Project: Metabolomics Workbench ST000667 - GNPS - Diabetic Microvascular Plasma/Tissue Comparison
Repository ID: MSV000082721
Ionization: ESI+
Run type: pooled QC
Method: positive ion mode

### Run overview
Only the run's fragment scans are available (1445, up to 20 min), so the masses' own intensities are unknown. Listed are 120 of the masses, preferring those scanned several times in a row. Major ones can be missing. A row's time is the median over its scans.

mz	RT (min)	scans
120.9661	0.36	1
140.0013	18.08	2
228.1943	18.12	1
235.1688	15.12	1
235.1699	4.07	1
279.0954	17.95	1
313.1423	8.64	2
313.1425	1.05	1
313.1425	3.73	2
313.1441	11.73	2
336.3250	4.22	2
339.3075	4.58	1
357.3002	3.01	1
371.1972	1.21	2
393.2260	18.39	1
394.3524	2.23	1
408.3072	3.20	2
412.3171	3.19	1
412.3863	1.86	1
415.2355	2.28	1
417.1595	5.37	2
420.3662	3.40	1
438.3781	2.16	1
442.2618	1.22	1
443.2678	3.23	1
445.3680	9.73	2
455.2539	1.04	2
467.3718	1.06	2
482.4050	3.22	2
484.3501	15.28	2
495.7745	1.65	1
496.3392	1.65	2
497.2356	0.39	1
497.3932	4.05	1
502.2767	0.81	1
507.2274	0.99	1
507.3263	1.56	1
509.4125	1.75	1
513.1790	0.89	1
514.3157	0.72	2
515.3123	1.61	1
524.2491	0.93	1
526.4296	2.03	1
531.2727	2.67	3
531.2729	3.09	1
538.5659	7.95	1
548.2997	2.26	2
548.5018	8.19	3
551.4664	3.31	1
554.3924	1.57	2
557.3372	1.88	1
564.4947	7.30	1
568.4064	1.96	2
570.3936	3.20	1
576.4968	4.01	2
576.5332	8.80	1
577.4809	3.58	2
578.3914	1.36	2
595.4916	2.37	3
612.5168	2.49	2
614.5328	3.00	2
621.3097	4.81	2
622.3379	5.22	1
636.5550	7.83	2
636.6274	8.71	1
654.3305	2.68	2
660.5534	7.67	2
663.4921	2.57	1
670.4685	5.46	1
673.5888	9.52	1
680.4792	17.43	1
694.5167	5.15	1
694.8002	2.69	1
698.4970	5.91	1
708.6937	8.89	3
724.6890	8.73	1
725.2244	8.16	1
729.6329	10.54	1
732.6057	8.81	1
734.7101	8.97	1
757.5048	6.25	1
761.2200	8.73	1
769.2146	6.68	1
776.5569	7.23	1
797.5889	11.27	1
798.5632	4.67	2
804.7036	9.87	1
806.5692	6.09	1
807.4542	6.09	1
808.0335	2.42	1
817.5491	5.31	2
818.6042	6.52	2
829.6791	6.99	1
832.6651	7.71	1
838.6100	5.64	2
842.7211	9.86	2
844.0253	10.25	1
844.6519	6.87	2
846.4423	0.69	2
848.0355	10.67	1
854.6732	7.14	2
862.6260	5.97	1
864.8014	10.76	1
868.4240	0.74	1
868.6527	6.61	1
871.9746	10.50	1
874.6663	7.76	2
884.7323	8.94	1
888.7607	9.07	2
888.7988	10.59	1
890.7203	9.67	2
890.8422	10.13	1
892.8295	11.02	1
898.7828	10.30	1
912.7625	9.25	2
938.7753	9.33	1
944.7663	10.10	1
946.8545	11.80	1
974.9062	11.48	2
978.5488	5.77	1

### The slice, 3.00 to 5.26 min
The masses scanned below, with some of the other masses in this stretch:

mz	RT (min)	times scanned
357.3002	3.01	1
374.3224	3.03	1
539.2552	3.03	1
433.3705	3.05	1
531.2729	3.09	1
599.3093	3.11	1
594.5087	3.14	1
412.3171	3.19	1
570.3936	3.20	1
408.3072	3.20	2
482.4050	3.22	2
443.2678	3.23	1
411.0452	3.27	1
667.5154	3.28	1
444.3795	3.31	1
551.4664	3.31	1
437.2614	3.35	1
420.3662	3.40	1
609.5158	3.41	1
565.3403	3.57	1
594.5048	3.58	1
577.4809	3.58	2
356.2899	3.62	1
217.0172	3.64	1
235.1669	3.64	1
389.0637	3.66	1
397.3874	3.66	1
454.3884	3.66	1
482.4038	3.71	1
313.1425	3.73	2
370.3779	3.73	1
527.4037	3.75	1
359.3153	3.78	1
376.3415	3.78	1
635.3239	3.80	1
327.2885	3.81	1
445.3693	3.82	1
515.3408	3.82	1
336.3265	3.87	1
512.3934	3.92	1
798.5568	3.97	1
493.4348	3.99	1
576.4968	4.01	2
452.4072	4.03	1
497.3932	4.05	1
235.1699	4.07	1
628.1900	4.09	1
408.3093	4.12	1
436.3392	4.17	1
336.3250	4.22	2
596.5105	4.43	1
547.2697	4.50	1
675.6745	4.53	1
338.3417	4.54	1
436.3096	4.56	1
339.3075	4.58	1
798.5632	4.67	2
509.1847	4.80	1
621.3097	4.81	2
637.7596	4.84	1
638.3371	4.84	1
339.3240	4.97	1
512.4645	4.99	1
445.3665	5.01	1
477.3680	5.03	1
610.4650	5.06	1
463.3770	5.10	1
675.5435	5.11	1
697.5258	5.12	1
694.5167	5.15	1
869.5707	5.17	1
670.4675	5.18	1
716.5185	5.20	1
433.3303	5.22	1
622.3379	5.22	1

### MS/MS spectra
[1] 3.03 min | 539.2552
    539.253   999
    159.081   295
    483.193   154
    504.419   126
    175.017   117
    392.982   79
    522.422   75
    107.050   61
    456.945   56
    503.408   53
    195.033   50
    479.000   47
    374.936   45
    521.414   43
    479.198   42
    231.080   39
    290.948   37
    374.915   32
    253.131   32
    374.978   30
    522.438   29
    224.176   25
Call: Small ions: 107.050 C7H7O+.

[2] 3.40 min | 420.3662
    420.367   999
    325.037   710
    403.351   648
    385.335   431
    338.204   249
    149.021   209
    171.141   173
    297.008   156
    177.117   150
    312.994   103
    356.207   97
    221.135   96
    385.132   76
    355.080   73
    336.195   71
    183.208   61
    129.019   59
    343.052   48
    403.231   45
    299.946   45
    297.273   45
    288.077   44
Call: Small ions: 129.019 C5H5O4+.

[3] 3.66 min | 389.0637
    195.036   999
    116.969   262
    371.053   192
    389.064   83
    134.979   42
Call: The ion at 195.036 would be the monomer if this is a proton-bound dimer.

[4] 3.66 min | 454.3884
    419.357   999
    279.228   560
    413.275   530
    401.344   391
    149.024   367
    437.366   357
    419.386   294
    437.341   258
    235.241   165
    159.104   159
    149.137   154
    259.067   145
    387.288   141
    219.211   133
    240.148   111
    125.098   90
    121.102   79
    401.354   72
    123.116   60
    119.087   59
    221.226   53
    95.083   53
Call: Best ion formula, uncertain: C27H52NO4+.

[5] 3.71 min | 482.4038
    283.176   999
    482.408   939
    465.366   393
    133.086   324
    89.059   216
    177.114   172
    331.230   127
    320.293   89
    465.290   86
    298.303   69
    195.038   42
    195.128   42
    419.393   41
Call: Ion C25H56NO7+, likely [M+NH4]+ of C25H52O7; structure open.
Annotated peaks: 283.176 C12H27O7+; 482.408 precursor
Candidates for C25H52O7 [M+NH4]+, with the chance of each: 0.18 CCCCCCCCCCCCCOCCOCCOCCOCCOCCOCCO; 0.09 CCCCCCCCCCCC(C)OCCOCCOCCOCCOCCOCCO (in silico); 0.73 something else

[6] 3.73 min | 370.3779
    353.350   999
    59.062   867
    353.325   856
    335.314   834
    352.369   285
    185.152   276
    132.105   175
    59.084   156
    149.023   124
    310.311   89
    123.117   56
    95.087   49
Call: Precursor loses H2O to 352.369. Small ions: 123.117 C9H15+.

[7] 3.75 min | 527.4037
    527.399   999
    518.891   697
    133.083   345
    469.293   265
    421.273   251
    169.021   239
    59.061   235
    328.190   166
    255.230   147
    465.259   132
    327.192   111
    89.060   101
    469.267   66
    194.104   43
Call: Small ions: 89.060 C4H9O2+, 59.061 C2H7N2+.

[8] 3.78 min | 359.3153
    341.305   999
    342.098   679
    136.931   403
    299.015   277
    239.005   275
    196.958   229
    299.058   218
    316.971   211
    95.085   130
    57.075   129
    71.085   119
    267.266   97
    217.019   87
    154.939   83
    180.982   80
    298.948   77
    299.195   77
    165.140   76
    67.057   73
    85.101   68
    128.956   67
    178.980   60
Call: Tentatively the lipid MG 18:0 (C21H42O4, [M+H]+). Some main peaks are unassigned, so the spectrum may be mixed.

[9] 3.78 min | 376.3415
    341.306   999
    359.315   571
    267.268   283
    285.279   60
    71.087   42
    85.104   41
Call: Elutes with scan 8, and the two masses fit one molecule, C21H42O4, as [M+H]+ there and [M+NH4]+ here. So this ion is probably C21H46NO4+.
Annotated peaks: 267.268 C18H35O+; 285.279 C18H37O2+ (C3H9NO2 lost); 341.306 C21H41O3+ (H2O + NH3 lost); 359.315 C21H43O4+ (NH3 lost)

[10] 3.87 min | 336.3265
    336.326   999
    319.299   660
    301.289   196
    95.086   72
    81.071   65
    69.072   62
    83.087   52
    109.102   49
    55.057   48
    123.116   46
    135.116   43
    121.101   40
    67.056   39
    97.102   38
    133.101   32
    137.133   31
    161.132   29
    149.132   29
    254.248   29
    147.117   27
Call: The ion is C22H42NO+.
Annotated peaks: 83.087 C6H11+; 95.086 C7H11+; 97.102 C7H13+; 109.102 C8H13+; 121.101 C9H13+; 123.116 C9H15+; 133.101 C10H13+; 135.116 C10H15+; 137.133 C10H17+; 147.117 C11H15+; 254.248 C16H32NO+ (C6H10 lost); 301.289 C22H37+ (H2O + NH3 lost); 319.299 C22H39O+ (NH3 lost); 336.326 precursor

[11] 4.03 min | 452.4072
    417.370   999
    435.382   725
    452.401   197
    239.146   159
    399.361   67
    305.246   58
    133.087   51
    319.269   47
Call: Precursor loses NH3 to 435.382. Small ions: 133.087 C6H13O3+.

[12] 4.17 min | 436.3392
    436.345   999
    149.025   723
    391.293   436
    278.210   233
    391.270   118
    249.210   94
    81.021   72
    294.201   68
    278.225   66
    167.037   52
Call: Best ion formula, uncertain: C26H46NO4+. A better scan would help confirm this.

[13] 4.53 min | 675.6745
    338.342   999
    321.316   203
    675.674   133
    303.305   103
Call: The ion is C44H87N2O2+.
Annotated peaks: 303.305 C22H39+; 321.316 C22H41O+; 338.342 C22H44NO+; 675.674 precursor

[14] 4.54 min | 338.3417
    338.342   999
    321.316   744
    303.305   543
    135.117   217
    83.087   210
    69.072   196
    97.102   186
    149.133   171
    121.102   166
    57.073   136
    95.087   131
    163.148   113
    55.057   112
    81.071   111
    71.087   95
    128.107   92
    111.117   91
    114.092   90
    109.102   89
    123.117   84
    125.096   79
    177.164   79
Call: Tentatively the lipid FA 22:1 amide (C22H43NO, [M+H]+).
Annotated peaks: 95.087 C7H11+; 97.102 C7H13+; 109.102 C8H13+; 111.117 C8H15+; 114.092 C6H12NO+; 121.102 C9H13+; 123.117 C9H15+; 125.096 C8H13O+; 128.107 C7H14NO+; 135.117 C10H15+; 149.133 C11H17+; 163.148 C12H19+; 177.164 C13H21+; 303.305 C22H39+ (H2O + NH3 lost); 321.316 C22H41O+ (NH3 lost); 338.342 precursor

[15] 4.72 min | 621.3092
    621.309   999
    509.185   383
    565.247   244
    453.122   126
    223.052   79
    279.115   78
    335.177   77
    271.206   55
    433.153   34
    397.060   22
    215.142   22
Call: Ion C33H51O7P2+, likely [M+H]+ of C33H50O7P2; structure open.
Annotated peaks: 223.052 C11H12O3P+; 271.206 C19H27O+; 279.115 C15H20O3P+; 397.060 C17H19O7P2+; 433.153 C19H31O7P2+; 453.122 C21H27O7P2+; 509.185 C25H35O7P2+; 565.247 C29H43O7P2+ (C4H8 lost); 621.309 precursor

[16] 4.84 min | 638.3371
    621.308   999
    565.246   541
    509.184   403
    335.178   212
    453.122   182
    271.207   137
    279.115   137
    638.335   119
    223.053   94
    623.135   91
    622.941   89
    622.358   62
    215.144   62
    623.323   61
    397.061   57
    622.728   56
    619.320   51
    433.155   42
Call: Elutes with scan 15, and the two masses fit one molecule, C33H50O7P2, as [M+H]+ there and [M+NH4]+ here. That would make the ion C33H54NO7P2+.

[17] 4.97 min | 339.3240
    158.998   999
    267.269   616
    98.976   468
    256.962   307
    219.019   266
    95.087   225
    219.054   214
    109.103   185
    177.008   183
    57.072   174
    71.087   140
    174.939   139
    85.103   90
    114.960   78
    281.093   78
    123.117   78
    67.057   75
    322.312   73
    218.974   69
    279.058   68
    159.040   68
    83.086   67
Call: Small ions: 123.117 C9H15+, 95.087 C7H11+, 83.086 C6H11+.

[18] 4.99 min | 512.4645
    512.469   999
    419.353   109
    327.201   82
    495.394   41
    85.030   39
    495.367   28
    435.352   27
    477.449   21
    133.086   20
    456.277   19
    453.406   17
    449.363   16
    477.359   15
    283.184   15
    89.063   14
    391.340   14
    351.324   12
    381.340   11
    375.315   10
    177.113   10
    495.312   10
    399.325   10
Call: Small ions: 133.086 C6H13O3+.

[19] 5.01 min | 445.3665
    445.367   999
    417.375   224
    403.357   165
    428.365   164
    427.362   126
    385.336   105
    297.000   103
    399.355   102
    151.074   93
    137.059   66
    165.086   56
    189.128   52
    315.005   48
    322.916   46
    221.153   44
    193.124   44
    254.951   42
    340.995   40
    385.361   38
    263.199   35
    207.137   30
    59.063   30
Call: Best ion formula, uncertain: C29H49O3+.

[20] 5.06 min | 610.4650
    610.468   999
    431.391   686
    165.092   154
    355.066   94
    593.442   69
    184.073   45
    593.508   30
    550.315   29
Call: [M+NH4]+ of C35H60O7; a weak lead is Cc1c(C)c2c(c(C)c1OC1OC(CO)C(O)C(O)C1O)CCC(C)(CCCC(C)CCCC(C)CCCC(C)C)O2 or something close to it.
Annotated peaks: 165.092 C10H13O2+; 431.391 C29H51O2+; 593.442 C35H61O7+ (NH3 lost); 610.468 precursor

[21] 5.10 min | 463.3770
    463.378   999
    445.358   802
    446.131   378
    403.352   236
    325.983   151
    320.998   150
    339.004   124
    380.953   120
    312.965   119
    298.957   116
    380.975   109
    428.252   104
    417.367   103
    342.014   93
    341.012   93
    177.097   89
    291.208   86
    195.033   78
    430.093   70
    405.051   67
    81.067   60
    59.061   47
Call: Best ion formula, uncertain: C29H51O4+. This ion alone may not settle the call.

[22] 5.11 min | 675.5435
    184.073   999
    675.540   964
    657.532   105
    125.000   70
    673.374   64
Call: Lipid: SM 32:1;O2 (C37H75N2O6P, [M+H]+).
Annotated peaks: 125.000 C2H6O4P+; 184.073 C5H15NO4P+; 657.532 C37H74N2O5P+ (H2O lost); 675.540 precursor

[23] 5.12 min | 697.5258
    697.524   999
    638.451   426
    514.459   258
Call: Comes out with scan 22, and together they fit one molecule, C37H75N2O6P, as [M+H]+ there and [M+Na]+ here. [M+Na]+ of SM 32:1;O2, C37H75N2O6P.
Annotated peaks: 514.459 C32H61NNaO2+; 638.451 C34H66NNaO6P+ (C3H9N lost); 697.524 precursor

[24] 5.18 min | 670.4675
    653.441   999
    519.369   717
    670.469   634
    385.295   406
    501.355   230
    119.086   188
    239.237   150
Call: Best ion formula, uncertain: C40H64NO7+.
Annotated peaks: 119.086 C9H11+; 239.237 C16H31O+; 385.295 C22H41O5+; 519.369 C31H51O6+; 653.441 C40H61O7+ (NH3 lost); 670.469 precursor

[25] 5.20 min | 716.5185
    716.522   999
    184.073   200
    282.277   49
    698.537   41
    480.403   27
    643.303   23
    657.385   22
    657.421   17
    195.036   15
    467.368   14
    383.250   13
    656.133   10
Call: Best ion formula, uncertain: C39H75NO8P+.
Annotated peaks: 184.073 C5H15NO4P+; 467.368 C28H52O3P+; 716.522 precursor

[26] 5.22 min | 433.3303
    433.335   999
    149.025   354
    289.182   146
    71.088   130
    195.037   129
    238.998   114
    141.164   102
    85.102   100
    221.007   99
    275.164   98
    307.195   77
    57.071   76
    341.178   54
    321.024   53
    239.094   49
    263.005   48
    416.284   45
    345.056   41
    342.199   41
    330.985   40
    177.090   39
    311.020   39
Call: The ion is C27H45O4+. A better scan would help confirm this.

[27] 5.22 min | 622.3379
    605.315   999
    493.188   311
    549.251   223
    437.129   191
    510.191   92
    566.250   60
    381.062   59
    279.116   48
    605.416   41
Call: Precursor loses NH3 to 605.315.

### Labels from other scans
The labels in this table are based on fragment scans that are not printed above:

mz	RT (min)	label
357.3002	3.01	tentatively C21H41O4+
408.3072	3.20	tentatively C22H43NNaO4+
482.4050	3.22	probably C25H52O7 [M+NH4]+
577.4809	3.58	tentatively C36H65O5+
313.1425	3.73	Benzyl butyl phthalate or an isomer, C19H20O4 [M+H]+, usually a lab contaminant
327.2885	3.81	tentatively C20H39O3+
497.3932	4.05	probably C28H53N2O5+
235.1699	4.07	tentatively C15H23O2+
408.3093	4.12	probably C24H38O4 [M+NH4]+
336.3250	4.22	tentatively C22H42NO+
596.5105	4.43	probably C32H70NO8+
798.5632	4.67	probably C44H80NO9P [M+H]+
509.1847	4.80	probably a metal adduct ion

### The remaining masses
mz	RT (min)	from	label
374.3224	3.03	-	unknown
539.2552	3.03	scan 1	unknown
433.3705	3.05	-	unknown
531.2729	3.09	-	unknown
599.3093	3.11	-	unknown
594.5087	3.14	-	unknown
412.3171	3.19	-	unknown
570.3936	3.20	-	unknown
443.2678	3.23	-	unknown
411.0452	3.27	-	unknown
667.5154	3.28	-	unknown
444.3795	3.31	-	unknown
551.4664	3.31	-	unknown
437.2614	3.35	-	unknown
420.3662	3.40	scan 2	unknown
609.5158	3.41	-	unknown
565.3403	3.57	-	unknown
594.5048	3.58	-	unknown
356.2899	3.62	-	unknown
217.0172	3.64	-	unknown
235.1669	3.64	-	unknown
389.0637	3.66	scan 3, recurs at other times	unknown (perhaps background, or a peak's tail)
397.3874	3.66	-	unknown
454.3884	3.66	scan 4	tentatively C27H52NO4+
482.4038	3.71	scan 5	probably C25H52O7 [M+NH4]+
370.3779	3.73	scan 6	unknown
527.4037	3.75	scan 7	unknown
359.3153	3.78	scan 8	tentatively MG 18:0, C21H42O4 [M+H]+ (the spectrum may be mixed)
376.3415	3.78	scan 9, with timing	probably [M+NH4]+ of the molecule that gives 359.3153 (tentatively MG 18:0)
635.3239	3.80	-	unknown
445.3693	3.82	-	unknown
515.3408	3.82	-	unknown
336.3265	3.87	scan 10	C22H42NO+
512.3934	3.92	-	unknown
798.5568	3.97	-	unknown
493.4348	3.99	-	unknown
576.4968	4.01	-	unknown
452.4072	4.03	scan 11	unknown
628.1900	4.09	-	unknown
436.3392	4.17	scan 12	tentatively C26H46NO4+
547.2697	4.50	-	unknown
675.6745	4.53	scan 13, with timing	probably [2M+H]+ of the molecule that gives 338.3417 (tentatively FA 22:1 amide), usually a lab contaminant
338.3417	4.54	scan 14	tentatively FA 22:1 amide, C22H43NO [M+H]+, usually a lab contaminant
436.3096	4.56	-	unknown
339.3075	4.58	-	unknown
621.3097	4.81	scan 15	probably C33H50O7P2 [M+H]+
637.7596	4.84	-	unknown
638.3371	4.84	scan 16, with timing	probably [M+NH4]+ of the molecule that gives 621.3097 (C33H50O7P2)
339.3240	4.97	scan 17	unknown
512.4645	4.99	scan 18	unknown
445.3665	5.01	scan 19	tentatively C29H49O3+
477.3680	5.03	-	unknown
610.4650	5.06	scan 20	tentatively Cc1c(C)c2c(c(C)c1OC1OC(CO)C(O)C(O)C1O)CCC(C)(CCCC(C)CCCC(C)CCCC(C)C)O2 or an isomer, C35H60O7 [M+NH4]+
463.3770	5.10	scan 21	tentatively C29H51O4+
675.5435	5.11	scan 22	SM 32:1;O2, C37H75N2O6P [M+H]+
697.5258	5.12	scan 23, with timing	probably [M+Na]+ of the molecule that gives 675.5435 (SM 32:1;O2)
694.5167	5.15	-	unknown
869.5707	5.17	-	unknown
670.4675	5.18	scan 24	tentatively C40H64NO7+
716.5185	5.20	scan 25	tentatively C39H75NO8P+
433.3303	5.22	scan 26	probably C27H45O4+
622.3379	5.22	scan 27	unknown

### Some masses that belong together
- At 3.78 min, 2 masses probably come from one molecule, tentatively MG 18:0 (C21H42O4): 359.3153 [M+H]+ and 376.3415 [M+NH4]+.
- At 4.54 min, 2 masses probably come from one molecule, tentatively FA 22:1 amide (C22H43NO), usually a lab contaminant: 338.3417 [M+H]+ and 675.6745 [2M+H]+.
- At 4.81 min, 2 masses probably come from one molecule, C33H50O7P2: 621.3097 [M+H]+ and 638.3371 [M+NH4]+.
- At 5.11 min, 2 masses probably come from one molecule, SM 32:1;O2 (C37H75N2O6P): 675.5435 [M+H]+ and 697.5258 [M+Na]+.